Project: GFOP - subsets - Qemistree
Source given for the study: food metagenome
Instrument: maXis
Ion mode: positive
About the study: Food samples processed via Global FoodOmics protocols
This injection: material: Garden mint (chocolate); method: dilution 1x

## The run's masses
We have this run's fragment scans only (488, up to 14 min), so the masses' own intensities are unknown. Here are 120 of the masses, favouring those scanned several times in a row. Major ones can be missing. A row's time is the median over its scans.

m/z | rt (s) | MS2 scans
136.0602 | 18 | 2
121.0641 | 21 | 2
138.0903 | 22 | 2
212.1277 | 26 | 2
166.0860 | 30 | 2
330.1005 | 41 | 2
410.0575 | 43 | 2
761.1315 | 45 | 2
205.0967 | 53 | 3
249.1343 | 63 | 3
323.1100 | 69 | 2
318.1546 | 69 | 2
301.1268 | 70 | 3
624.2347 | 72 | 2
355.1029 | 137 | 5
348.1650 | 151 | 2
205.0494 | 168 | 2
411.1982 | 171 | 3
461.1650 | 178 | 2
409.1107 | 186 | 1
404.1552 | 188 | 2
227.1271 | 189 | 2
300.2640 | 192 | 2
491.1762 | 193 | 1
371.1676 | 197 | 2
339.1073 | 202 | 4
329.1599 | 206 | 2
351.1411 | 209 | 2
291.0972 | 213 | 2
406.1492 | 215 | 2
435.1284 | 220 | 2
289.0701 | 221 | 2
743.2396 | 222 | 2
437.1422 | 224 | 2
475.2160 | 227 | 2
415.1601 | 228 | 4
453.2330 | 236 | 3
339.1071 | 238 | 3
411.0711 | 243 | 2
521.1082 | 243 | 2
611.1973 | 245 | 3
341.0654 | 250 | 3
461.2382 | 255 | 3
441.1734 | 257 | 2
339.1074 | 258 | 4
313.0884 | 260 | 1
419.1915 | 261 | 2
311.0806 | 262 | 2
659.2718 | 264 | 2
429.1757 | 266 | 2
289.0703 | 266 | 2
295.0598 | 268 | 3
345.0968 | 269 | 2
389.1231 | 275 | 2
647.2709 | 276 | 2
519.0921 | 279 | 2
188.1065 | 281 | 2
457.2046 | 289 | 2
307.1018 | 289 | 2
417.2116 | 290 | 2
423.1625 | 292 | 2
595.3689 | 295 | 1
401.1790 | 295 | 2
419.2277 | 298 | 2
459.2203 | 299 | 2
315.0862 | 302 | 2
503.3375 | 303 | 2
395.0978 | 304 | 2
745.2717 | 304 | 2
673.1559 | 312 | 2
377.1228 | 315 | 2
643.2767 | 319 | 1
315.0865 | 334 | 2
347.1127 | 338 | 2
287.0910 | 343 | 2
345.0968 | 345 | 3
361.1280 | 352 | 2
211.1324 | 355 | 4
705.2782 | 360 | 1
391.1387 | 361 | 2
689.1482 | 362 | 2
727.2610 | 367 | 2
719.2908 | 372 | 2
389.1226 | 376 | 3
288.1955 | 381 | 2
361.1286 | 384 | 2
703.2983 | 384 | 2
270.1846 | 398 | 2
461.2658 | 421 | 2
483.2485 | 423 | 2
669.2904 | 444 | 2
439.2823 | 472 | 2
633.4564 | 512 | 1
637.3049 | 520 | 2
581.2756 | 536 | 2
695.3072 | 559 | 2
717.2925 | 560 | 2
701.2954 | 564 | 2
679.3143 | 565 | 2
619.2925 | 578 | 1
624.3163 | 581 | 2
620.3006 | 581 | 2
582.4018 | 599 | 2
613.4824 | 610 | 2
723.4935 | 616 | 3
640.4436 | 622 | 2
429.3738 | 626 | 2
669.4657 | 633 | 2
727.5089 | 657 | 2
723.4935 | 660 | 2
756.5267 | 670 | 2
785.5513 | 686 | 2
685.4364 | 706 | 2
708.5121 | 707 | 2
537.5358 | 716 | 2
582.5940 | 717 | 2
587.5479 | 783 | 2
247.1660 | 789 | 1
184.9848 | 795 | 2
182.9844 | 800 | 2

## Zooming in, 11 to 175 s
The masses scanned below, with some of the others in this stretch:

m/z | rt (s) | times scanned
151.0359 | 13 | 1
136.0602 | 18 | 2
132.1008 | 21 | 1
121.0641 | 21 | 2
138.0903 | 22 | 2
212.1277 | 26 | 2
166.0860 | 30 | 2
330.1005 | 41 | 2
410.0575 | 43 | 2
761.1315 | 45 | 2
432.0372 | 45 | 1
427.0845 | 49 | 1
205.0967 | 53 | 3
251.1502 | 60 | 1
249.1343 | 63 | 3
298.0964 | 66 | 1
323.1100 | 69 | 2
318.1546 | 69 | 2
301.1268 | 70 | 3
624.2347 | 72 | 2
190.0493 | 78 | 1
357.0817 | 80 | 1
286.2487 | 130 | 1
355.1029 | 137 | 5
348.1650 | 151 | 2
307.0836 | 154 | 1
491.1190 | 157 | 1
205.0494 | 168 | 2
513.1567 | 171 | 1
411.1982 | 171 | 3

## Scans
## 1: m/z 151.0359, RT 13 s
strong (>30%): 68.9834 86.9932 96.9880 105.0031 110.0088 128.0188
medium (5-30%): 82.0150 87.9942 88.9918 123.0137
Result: Probably not a sample metabolite as such: magnesium adduct ion, MgC5H7N2O2+. (p = 0.53)

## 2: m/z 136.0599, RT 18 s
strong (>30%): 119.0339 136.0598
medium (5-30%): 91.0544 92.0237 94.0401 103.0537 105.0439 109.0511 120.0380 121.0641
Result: Precursor loses NH3 to 119.0339. Candidate ion formulas, none certain: C4H10NO4+ 0.52.

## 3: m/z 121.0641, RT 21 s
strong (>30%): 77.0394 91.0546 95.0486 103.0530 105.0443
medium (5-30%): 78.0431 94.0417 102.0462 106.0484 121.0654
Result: The ion is C8H9O+. (p = 1.00).
Peak formulas, by exact mass: 121.0654 C8H9O+ (precursor) | 103.0530 C8H7+ (loss of H2O) | 95.0486 C6H7O+ (loss of C2H2) | 94.0417 C6H6O+• | 91.0546 C7H7+ (loss of CH2O) | 77.0394 C6H5+ (loss of C2H4O)

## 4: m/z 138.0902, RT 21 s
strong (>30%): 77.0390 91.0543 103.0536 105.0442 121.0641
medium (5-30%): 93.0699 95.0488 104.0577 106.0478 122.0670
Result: The ion is C8H12NO+. (p = 1.00). Likely class: Benzene and substituted derivatives.
Peak formulas, by exact mass: 121.0641 C8H9O+ (loss of NH3) | 103.0536 C8H7+ (loss of H2O + NH3) | 95.0488 C6H7O+ (loss of C2H5N) | 93.0699 C7H9+ (loss of CH3NO) | 91.0543 C7H7+ (loss of CH5NO) | 77.0390 C6H5+ (loss of C2H7NO)

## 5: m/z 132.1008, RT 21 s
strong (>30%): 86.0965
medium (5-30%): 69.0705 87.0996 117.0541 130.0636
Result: Likely Isoleucine, CCC(C)C(N)C(=O)O or a close isomer (C6H13NO2, [M+H]+). (p = 0.82).
Peak formulas, by exact mass: 86.0965 C5H12N+ (loss of CH2O2) | 69.0705 C5H9+ (loss of CH5NO2)

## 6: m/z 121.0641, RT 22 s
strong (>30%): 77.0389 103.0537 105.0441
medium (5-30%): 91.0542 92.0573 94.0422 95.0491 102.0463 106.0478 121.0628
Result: The ion is C8H9O+. (p = 1.00).
Peak formulas, by exact mass: 103.0537 C8H7+ (loss of H2O) | 102.0463 C8H6+• | 95.0491 C6H7O+ (loss of C2H2) | 94.0422 C6H6O+• | 91.0542 C7H7+ (loss of CH2O) | 77.0389 C6H5+ (loss of C2H4O)

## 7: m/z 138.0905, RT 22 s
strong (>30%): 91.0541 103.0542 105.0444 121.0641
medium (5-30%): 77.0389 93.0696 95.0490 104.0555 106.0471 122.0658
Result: The ion is C8H12NO+. (p = 1.00).
Peak formulas, by exact mass: 121.0641 C8H9O+ (loss of NH3) | 103.0542 C8H7+ (loss of H2O + NH3) | 95.0490 C6H7O+ (loss of C2H5N) | 93.0696 C7H9+ (loss of CH3NO) | 91.0541 C7H7+ (loss of CH5NO) | 77.0389 C6H5+ (loss of C2H7NO)

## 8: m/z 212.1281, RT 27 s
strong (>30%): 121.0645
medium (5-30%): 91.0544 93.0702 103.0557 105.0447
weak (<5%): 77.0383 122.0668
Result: The ion is C11H18NO3+. (p = 1.00).
Peak formulas, by exact mass: 121.0645 C8H9O+ (loss of C3H9NO2) | 93.0702 C7H9+ (loss of C4H9NO3) | 91.0544 C7H7+ (loss of C4H11NO3)

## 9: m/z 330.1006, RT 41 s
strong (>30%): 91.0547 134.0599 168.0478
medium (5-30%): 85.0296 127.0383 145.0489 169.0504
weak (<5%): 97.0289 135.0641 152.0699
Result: Tentatively Desulfobenzylglucosinolate, OCC1OC(SC(Cc2ccccc2)=NO)C(O)C(O)C1O (C14H19NO6S, [M+H]+). (p = 0.54).
Candidates for C14H19NO6S [M+H]+, with the chance of each: Desulfobenzylglucosinolate, OCC1OC(SC(Cc2ccccc2)=NO)C(O)C(O)C1O, p=0.54 | not listed, p=0.46
Peak formulas, by exact mass: 168.0478 C8H10NOS+ (loss of C6H10O5) | 145.0489 C6H9O4+ (loss of C8H11NO2S) | 134.0599 C8H8NO+ (loss of C6H12O5S) | 127.0383 C6H7O3+ | 97.0289 C5H5O2+ | 91.0547 C7H7+

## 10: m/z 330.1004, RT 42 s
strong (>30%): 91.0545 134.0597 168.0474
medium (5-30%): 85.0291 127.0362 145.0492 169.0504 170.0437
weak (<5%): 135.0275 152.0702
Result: Tentatively Desulfobenzylglucosinolate, OCC1OC(SC(Cc2ccccc2)=NO)C(O)C(O)C1O (C14H19NO6S, [M+H]+). (p = 0.54).
Candidates for C14H19NO6S [M+H]+, with the chance of each: Desulfobenzylglucosinolate, OCC1OC(SC(Cc2ccccc2)=NO)C(O)C(O)C1O, p=0.54 | not listed, p=0.46
Peak formulas, by exact mass: 170.0437 C7H8NO4+ (loss of C7H12O2S) | 168.0474 C8H10NOS+ (loss of C6H10O5) | 152.0702 C8H10NO2+ (loss of C6H10O4S) | 145.0492 C6H9O4+ (loss of C8H11NO2S) | 134.0597 C8H8NO+ (loss of C6H12O5S) | 91.0545 C7H7+ | 85.0291 C4H5O2+

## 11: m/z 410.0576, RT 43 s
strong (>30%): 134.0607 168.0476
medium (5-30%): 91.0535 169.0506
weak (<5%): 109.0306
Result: Likely Benzyl glucosinolate, O=S(=O)(O)ON=C(Cc1ccccc1)SC1OC(CO)C(O)C(O)C1O or a close isomer (C14H19NO9S2, [M+H]+). (p = 0.73).
Candidates for C14H19NO9S2 [M+H]+, with the chance of each: Benzyl glucosinolate, O=S(=O)(O)ON=C(Cc1ccccc1)SC1OC(CO)C(O)C(O)C1O, p=0.38 | O=S(=O)(O)ON=C(Cc1ccccc1)SC1OC(O)C(O)C(O)C1CO, p=0.05 | not listed, p=0.57
Peak formulas, by exact mass: 168.0476 C8H10NOS+ | 134.0607 C8H8NO+ | 109.0306 C3H9O2S+ | 91.0535 C7H7+

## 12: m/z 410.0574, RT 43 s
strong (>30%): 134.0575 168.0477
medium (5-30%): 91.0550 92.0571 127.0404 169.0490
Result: Likely Benzyl glucosinolate, O=S(=O)(O)ON=C(Cc1ccccc1)SC1OC(CO)C(O)C(O)C1O or a close isomer (C14H19NO9S2, [M+H]+). (p = 0.73).
Candidates for C14H19NO9S2 [M+H]+, with the chance of each: Benzyl glucosinolate, O=S(=O)(O)ON=C(Cc1ccccc1)SC1OC(CO)C(O)C(O)C1O, p=0.38 | O=S(=O)(O)ON=C(Cc1ccccc1)SC1OC(O)C(O)C(O)C1CO, p=0.05 | not listed, p=0.57
Peak formulas, by exact mass: 168.0477 C8H10NOS+ | 127.0404 C9H5N+• | 91.0550 C7H7+

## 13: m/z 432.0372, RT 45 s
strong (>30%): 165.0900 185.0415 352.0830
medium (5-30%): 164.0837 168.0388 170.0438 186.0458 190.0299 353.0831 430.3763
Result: Comes out with scan 11, and the two masses fit one molecule, C14H19NO9S2, as [M+H]+ there and [M+Na]+ here. [M+Na]+ of C14H19NO9S2; a weak lead is Benzyl glucosinolate, O=S(=O)(O)ON=C(Cc1ccccc1)SC1OC(CO)C(O)C(O)C1O or something close to it. This ion alone may not settle the call. (p = 0.62).
Peak formulas, by exact mass: 353.0831 C14H18NaO9+ (loss of HNS2) | 352.0830 C14H19NNaO6S+ (loss of SO3) | 190.0299 C8H9NNaOS+ | 170.0438 C7H8NO4+ | 165.0900 C10H13O2+ | 164.0837 C10H12O2+•

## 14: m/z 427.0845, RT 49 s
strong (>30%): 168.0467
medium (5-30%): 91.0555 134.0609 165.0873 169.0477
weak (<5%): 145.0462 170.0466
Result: Likely Benzyl glucosinolate, O=S(=O)(O)ON=C(Cc1ccccc1)SC1OC(CO)C(O)C(O)C1O (C14H19NO9S2, [M+NH4]+). (p = 0.72).
Candidates for C14H19NO9S2 [M+NH4]+, with the chance of each: Benzyl glucosinolate, O=S(=O)(O)ON=C(Cc1ccccc1)SC1OC(CO)C(O)C(O)C1O, p=0.72 | O=S(=O)(O)ON=C(Cc1ccccc1)SC1OC(O)C(O)C(O)C1CO, p=0.05 | not listed, p=0.23
Peak formulas, by exact mass: 168.0467 C8H10NOS+ | 165.0873 C5H13N2O4+

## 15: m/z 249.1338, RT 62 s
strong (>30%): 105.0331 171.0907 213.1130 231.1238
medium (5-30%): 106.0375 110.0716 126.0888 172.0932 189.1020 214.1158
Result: Precursor loses H2O to 231.1238, 2 H2O to 213.1130. Candidate ion formulas, none certain: C12H17N4O2+ 0.36.

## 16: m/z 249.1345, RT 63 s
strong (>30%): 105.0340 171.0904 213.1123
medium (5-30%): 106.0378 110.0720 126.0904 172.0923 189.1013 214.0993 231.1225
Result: Precursor loses H2O to 231.1225, 2 H2O to 213.1123. Candidate ion formulas, none certain: C12H17N4O2+ 0.52. Top candidate: [M+H]+ of C12H16N4O2. Under C12H17N4O2+: peaks explained: 231.1225 C12H15N4O+, 213.1123 C12H13N4+, 189.1013 C11H13N2O+, 171.0904 C11H11N2+, 126.0904 C7H12NO+, 105.0340 C7H5O+.

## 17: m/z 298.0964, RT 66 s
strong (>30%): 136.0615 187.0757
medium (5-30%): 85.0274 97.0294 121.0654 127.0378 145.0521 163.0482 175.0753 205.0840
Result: Likely 5'-methylthioadenosine, CSCC1OC(n2cnc3c(N)ncnc32)C(O)C1O or a close isomer (C11H15N5O3S, [M+H]+). (p = 0.78).
Candidates for C11H15N5O3S [M+H]+, with the chance of each: 5'-methylthioadenosine, CSCC1OC(n2cnc3c(N)ncnc32)C(O)C1O, p=0.44 | not listed, p=0.56
Peak formulas, by exact mass: 145.0521 C9H7NO+• | 136.0615 C5H6N5+ (loss of C6H10O3S) | 127.0378 C6H7O3+ (loss of C5H9N5S) | 121.0654 C8H9O+ (loss of C3H7N5O2S) | 85.0274 C4H5O2+

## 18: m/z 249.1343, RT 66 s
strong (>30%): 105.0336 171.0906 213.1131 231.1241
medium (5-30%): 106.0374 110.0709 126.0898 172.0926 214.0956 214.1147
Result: Precursor loses H2O to 231.1241, H2O + NH3 to 214.0956, 2 H2O to 213.1131. Candidate ion formulas, none certain: C12H17N4O2+ 0.75. Top candidate: [M+H]+ of C12H16N4O2. Under C12H17N4O2+: fragment formulas: 231.1241 C12H15N4O+, 214.0956 C12H12N3O+, 213.1131 C12H13N4+, 171.0906 C11H11N2+, 110.0709 C5H8N3+, 105.0336 C7H5O+.

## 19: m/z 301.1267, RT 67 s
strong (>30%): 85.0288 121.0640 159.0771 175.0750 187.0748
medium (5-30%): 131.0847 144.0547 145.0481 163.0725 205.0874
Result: Likely Salidroside, OCC1OC(OCCc2ccc(O)cc2)C(O)C(O)C1O or a close isomer (C14H20O7, [M+H]+). (p = 0.77).
Candidates for C14H20O7 [M+H]+, with the chance of each: Salidroside, OCC1OC(OCCc2ccc(O)cc2)C(O)C(O)C1O, p=0.32 | OCC1OC(OCCc2cccc(O)c2)C(O)C(O)C1O, p=0.05 | OCC1OCC(O)(OCCc2ccc(O)cc2)C(O)C1O, p=0.04 | OCC1OC(O)C(OCCc2ccc(O)cc2)C(O)C1O, p=0.03 | not listed, p=0.56
Peak formulas, by exact mass: 187.0748 C12H11O2+ | 175.0750 C11H11O2+ | 145.0481 C6H9O4+ (loss of C8H12O3) | 131.0847 C10H11+ (loss of C4H10O7) | 121.0640 C8H9O+ (loss of C6H12O6) | 85.0288 C4H5O2+

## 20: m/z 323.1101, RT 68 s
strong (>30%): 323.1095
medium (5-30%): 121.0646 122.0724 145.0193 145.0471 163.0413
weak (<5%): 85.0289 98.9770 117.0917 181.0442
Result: Appears at about the same time as scan 19, and together they fit one molecule, C14H20O7, as [M+H]+ there and [M+Na]+ here. Likely Salidroside, OCC1OC(OCCc2ccc(O)cc2)C(O)C(O)C1O or a close isomer (C14H20O7, [M+Na]+). This ion alone may not settle the call. (p = 0.74).
Peak formulas, by exact mass: 323.1095 C14H20NaO7+ (precursor) | 145.0471 C4H10NaO4+ (loss of C10H10O3) | 122.0724 C8H10O+• | 121.0646 C8H9O+ | 117.0917 C6H13O2+ | 85.0289 C4H5O2+

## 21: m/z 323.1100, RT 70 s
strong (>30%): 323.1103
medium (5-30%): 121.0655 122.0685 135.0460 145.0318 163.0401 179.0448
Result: Comes out with scan 19, and together they fit one molecule, C14H20O7, as [M+H]+ there and [M+Na]+ here. So this ion is probably C14H20NaO7+.

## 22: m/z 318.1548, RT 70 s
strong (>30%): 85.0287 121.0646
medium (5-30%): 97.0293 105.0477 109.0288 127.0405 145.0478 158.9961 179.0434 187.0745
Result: Comes out with scan 19, and the two masses fit one molecule, C14H20O7, as [M+H]+ there and [M+NH4]+ here. The ion is then C14H24NO7+.
Peak formulas, by exact mass: 187.0745 C12H11O2+ | 121.0646 C8H9O+ (loss of C6H15NO6) | 109.0288 C6H5O2+ | 97.0293 C5H5O2+ | 85.0287 C4H5O2+

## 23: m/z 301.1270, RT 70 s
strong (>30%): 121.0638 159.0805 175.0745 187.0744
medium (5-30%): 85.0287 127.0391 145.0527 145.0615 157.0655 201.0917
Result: Likely Salidroside, OCC1OC(OCCc2ccc(O)cc2)C(O)C(O)C1O or a close isomer (C14H20O7, [M+H]+). (p = 0.77).
Candidates for C14H20O7 [M+H]+, with the chance of each: Salidroside, OCC1OC(OCCc2ccc(O)cc2)C(O)C(O)C1O, p=0.32 | OCC1OC(OCCc2cccc(O)c2)C(O)C(O)C1O, p=0.05 | OCC1OCC(O)(OCCc2ccc(O)cc2)C(O)C1O, p=0.04 | OCC1OC(O)C(OCCc2ccc(O)cc2)C(O)C1O, p=0.03 | not listed, p=0.56
Peak formulas, by exact mass: 201.0917 C13H13O2+ | 187.0744 C12H11O2+ | 175.0745 C11H11O2+ | 159.0805 C11H11O+ | 157.0655 C11H9O+ | 127.0391 C6H7O3+ (loss of C8H14O4) | 121.0638 C8H9O+ (loss of C6H12O6) | 85.0287 C4H5O2+

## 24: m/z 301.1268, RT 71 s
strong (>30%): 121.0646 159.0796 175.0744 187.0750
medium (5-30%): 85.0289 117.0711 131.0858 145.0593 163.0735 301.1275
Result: Likely Salidroside, OCC1OC(OCCc2ccc(O)cc2)C(O)C(O)C1O or a close isomer (C14H20O7, [M+H]+). (p = 0.77).
Candidates for C14H20O7 [M+H]+, with the chance of each: Salidroside, OCC1OC(OCCc2ccc(O)cc2)C(O)C(O)C1O, p=0.32 | OCC1OC(OCCc2cccc(O)c2)C(O)C(O)C1O, p=0.05 | OCC1OCC(O)(OCCc2ccc(O)cc2)C(O)C1O, p=0.04 | OCC1OC(O)C(OCCc2ccc(O)cc2)C(O)C1O, p=0.03 | not listed, p=0.56
Peak formulas, by exact mass: 301.1275 C14H21O7+ (precursor) | 187.0750 C12H11O2+ | 175.0744 C11H11O2+ | 159.0796 C11H11O+ | 131.0858 C10H11+ (loss of C4H10O7) | 121.0646 C8H9O+ (loss of C6H12O6) | 85.0289 C4H5O2+

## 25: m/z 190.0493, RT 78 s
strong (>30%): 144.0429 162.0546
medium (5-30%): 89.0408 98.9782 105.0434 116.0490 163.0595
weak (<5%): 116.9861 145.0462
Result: Likely Kynurenic acid, O=C(O)c1cc(=O)c2ccccc2[nH]1 (C10H7NO3, [M+H]+). (p = 0.79).
Candidates for C10H7NO3 [M+H]+, with the chance of each: Kynurenic acid, O=C(O)c1cc(=O)c2ccccc2[nH]1, p=0.79 | 8-hydroxy-2-quinolinecarboxylic acid, O=C(O)c1ccc2cccc(O)c2n1, p=0.05 | not listed, p=0.16
Peak formulas, by exact mass: 162.0546 C9H8NO2+ (loss of CO) | 144.0429 C9H6NO+ (loss of CH2O2) | 116.0490 C8H6N+ (loss of C2H2O3)

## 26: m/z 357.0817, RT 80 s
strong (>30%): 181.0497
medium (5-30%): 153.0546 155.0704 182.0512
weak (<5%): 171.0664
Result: Best ion formula, uncertain: C15H17O10+. (p = 0.81).
Peak formulas, by exact mass: 181.0497 C9H9O4+ (loss of C6H8O6) | 155.0704 C8H11O3+ | 153.0546 C8H9O3+

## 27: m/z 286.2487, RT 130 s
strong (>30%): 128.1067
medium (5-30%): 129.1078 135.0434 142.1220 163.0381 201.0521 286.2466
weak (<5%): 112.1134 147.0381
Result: Candidate ion formulas, none certain: C15H32N3O2+ 0.27.

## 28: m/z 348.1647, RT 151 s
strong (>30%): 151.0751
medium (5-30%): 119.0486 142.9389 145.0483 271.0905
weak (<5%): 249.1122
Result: C15H26NO8+; most likely C15H22O8 as [M+NH4]+. No structure assigned. (p = 0.86).
Candidates for C15H22O8 [M+NH4]+, with the chance of each: COc1cc(CCOC2OC(CO)C(O)C(O)C2O)ccc1O, p=0.17 | COc1cc(CCO)ccc1OC1OC(CO)C(O)C(O)C1O, p=0.08 | COc1ccc(CCOC2OC(CO)C(O)C(O)C2O)cc1O, p=0.06 | not listed, p=0.69
Peak formulas, by exact mass: 249.1122 C14H17O4+ | 151.0751 C9H11O2+ (loss of C6H15NO6) | 145.0483 C6H9O4+ | 119.0486 C8H7O+

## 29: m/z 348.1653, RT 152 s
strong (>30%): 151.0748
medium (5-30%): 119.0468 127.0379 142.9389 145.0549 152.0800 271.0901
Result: [M+NH4]+ of C15H22O8; a weak lead is COc1cc(CCO)ccc1OC1OC(CO)C(O)C(O)C1O or something close to it. (p = 0.70).
Peak formulas, by exact mass: 151.0748 C9H11O2+ (loss of C6H15NO6) | 127.0379 C6H7O3+

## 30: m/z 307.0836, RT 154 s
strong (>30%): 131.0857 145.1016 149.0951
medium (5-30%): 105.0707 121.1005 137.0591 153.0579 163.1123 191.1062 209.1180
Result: C12H19O7S+; most likely C12H18O7S as [M+H]+. No structure assigned. (p = 0.89).
Candidates for C12H18O7S [M+H]+, with the chance of each: Sulfo jasmonate, O=C(O)CC1CCC(=O)C1CC=CCCOS(=O)(=O)O, p=0.30 | CC(C=CCC1C(=O)CCC1CC(=O)O)OS(=O)(=O)O, p=0.13 | not listed, p=0.57
Peak formulas, by exact mass: 209.1180 C12H17O3+ (loss of H2O4S) | 163.1123 C11H15O+ (loss of CH4O6S) | 153.0579 C5H13O3S+ (loss of C7H6O4) | 149.0951 C10H13O+ (loss of C2H6O6S) | 145.1016 C11H13+ | 137.0591 C8H9O2+ (loss of C4H10O5S) | 131.0857 C10H11+ | 121.1005 C9H13+ (loss of C3H6O7S) | 105.0707 C8H9+

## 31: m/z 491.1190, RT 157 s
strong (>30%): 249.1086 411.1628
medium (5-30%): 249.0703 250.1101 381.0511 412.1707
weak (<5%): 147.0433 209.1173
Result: Best ion formula, uncertain: C18H28NaO12S+. (p = 0.71).
Peak formulas, by exact mass: 411.1628 C18H28NaO9+ (loss of SO3) | 249.1086 C12H18NaO4+ | 209.1173 C12H17O3+ | 147.0433 C9H7O2+

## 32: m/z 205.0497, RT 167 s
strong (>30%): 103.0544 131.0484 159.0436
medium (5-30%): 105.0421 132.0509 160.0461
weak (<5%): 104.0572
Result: C11H9O4+; most likely C11H8O4 as [M+H]+. No structure assigned. (p = 0.98).
Candidates for C11H8O4 [M+H]+, with the chance of each: 2-(2-oxochromen-8-yl)acetic acid, O=C(O)Cc1cccc2ccc(=O)oc12, p=0.35 | 2-(1-oxoisochromen-3-yl)acetic acid, O=C(O)Cc1cc2ccccc2c(=O)o1, p=0.04 | Spirodilactone, O=C1CCC2(O1)OC(=O)c1ccccc12, p=0.03 | not listed, p=0.58
Peak formulas, by exact mass: 159.0436 C10H7O2+ (loss of CH2O2) | 131.0484 C9H7O+ (loss of C2H2O3) | 103.0544 C8H7+ (loss of C3H2O4)

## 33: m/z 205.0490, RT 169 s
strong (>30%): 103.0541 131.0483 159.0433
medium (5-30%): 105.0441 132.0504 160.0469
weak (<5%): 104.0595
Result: C11H9O4+; most likely C11H8O4 as [M+H]+. No structure assigned. (p = 0.98).
Candidates for C11H8O4 [M+H]+, with the chance of each: 2-(2-oxochromen-8-yl)acetic acid, O=C(O)Cc1cccc2ccc(=O)oc12, p=0.35 | 2-(1-oxoisochromen-3-yl)acetic acid, O=C(O)Cc1cc2ccccc2c(=O)o1, p=0.04 | Spirodilactone, O=C1CCC2(O1)OC(=O)c1ccccc12, p=0.03 | not listed, p=0.58
Peak formulas, by exact mass: 159.0433 C10H7O2+ (loss of CH2O2) | 131.0483 C9H7O+ (loss of C2H2O3) | 103.0541 C8H7+ (loss of C3H2O4)

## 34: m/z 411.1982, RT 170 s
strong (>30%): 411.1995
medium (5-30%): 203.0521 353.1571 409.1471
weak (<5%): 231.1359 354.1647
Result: C19H32NaO8+; most likely C19H32O8 as [M+Na]+. No structure assigned. (p = 0.97).
Candidates for C19H32O8 [M+Na]+, with the chance of each: CC(=O)CC(O)C1=C(C)CC(OC2OC(CO)C(O)C(O)C2O)CC1(C)C (in silico), p=0.07 | Rehmaionoside C, CC(=O)C=CC1(O)C(C)(C)CCCC1(C)OC1OC(CO)C(O)C(O)C1O, p=0.03 | not listed, p=0.90
Peak formulas, by exact mass: 411.1995 C19H32NaO8+ (precursor) | 231.1359 C13H20NaO2+ (loss of C6H12O6) | 203.0521 C6H12NaO6+

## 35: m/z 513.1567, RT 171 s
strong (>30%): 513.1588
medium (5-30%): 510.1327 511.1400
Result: The ion is C21H30NaO13+. This ion alone may not settle the call.

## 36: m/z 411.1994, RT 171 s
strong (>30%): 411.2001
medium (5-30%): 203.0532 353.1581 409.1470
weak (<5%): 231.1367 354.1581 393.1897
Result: C19H32NaO8+; most likely C19H32O8 as [M+Na]+. No structure assigned.

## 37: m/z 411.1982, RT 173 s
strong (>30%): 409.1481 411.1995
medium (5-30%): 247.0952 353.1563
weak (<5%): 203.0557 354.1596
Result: C19H32NaO8+; most likely C19H32O8 as [M+Na]+. No structure assigned.

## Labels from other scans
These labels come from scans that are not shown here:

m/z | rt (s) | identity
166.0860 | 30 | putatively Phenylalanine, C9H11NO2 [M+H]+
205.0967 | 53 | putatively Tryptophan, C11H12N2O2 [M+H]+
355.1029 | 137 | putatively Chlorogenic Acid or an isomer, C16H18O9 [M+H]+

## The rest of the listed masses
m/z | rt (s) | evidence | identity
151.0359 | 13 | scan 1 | probably a magnesium adduct ion
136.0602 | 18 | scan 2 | unknown
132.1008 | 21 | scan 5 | likely Isoleucine or an isomer, C6H13NO2 [M+H]+
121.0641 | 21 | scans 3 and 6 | C8H9O+
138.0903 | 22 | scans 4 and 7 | C8H12NO+
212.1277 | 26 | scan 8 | C11H18NO3+
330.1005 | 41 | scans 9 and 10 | tentatively Desulfobenzylglucosinolate, C14H19NO6S [M+H]+
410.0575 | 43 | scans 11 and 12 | likely Benzyl glucosinolate or an isomer, C14H19NO9S2 [M+H]+
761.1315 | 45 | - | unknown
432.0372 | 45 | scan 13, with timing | probably [M+Na]+ of the molecule that gives 410.0575 (likely Benzyl glucosinolate or an isomer)
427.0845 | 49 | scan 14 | likely Benzyl glucosinolate, C14H19NO9S2 [M+NH4]+
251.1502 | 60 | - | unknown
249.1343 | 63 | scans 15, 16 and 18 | unknown
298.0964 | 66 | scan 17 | likely 5'-methylthioadenosine or an isomer, C11H15N5O3S [M+H]+
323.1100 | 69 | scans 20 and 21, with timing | probably [M+Na]+ of the molecule that gives 301.1268 (likely Salidroside or an isomer)
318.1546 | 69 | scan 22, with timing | probably [M+NH4]+ of the molecule that gives 301.1268 (likely Salidroside or an isomer)
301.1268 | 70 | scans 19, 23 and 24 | likely Salidroside or an isomer, C14H20O7 [M+H]+
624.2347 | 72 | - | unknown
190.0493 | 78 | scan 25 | likely Kynurenic acid, C10H7NO3 [M+H]+
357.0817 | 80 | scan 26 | tentatively C15H17O10+
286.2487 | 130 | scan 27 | unknown
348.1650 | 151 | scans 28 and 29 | tentatively COc1cc(CCO)ccc1OC1OC(CO)C(O)C(O)C1O or an isomer, C15H22O8 [M+NH4]+
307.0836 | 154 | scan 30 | probably C12H18O7S [M+H]+
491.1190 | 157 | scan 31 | tentatively C18H28NaO12S+
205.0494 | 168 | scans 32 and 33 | probably C11H8O4 [M+H]+
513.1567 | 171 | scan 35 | probably C21H30NaO13+
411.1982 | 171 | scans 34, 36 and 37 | probably C19H32O8 [M+Na]+

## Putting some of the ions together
- At 43 s, 2 masses probably come from one molecule, likely Benzyl glucosinolate or an isomer (C14H19NO9S2): 410.0575 [M+H]+ and 432.0372 [M+Na]+.
- At 70 s, 3 masses probably come from one molecule, likely Salidroside or an isomer (C14H20O7): 301.1268 [M+H]+, 323.1100 [M+Na]+ and 318.1546 [M+NH4]+.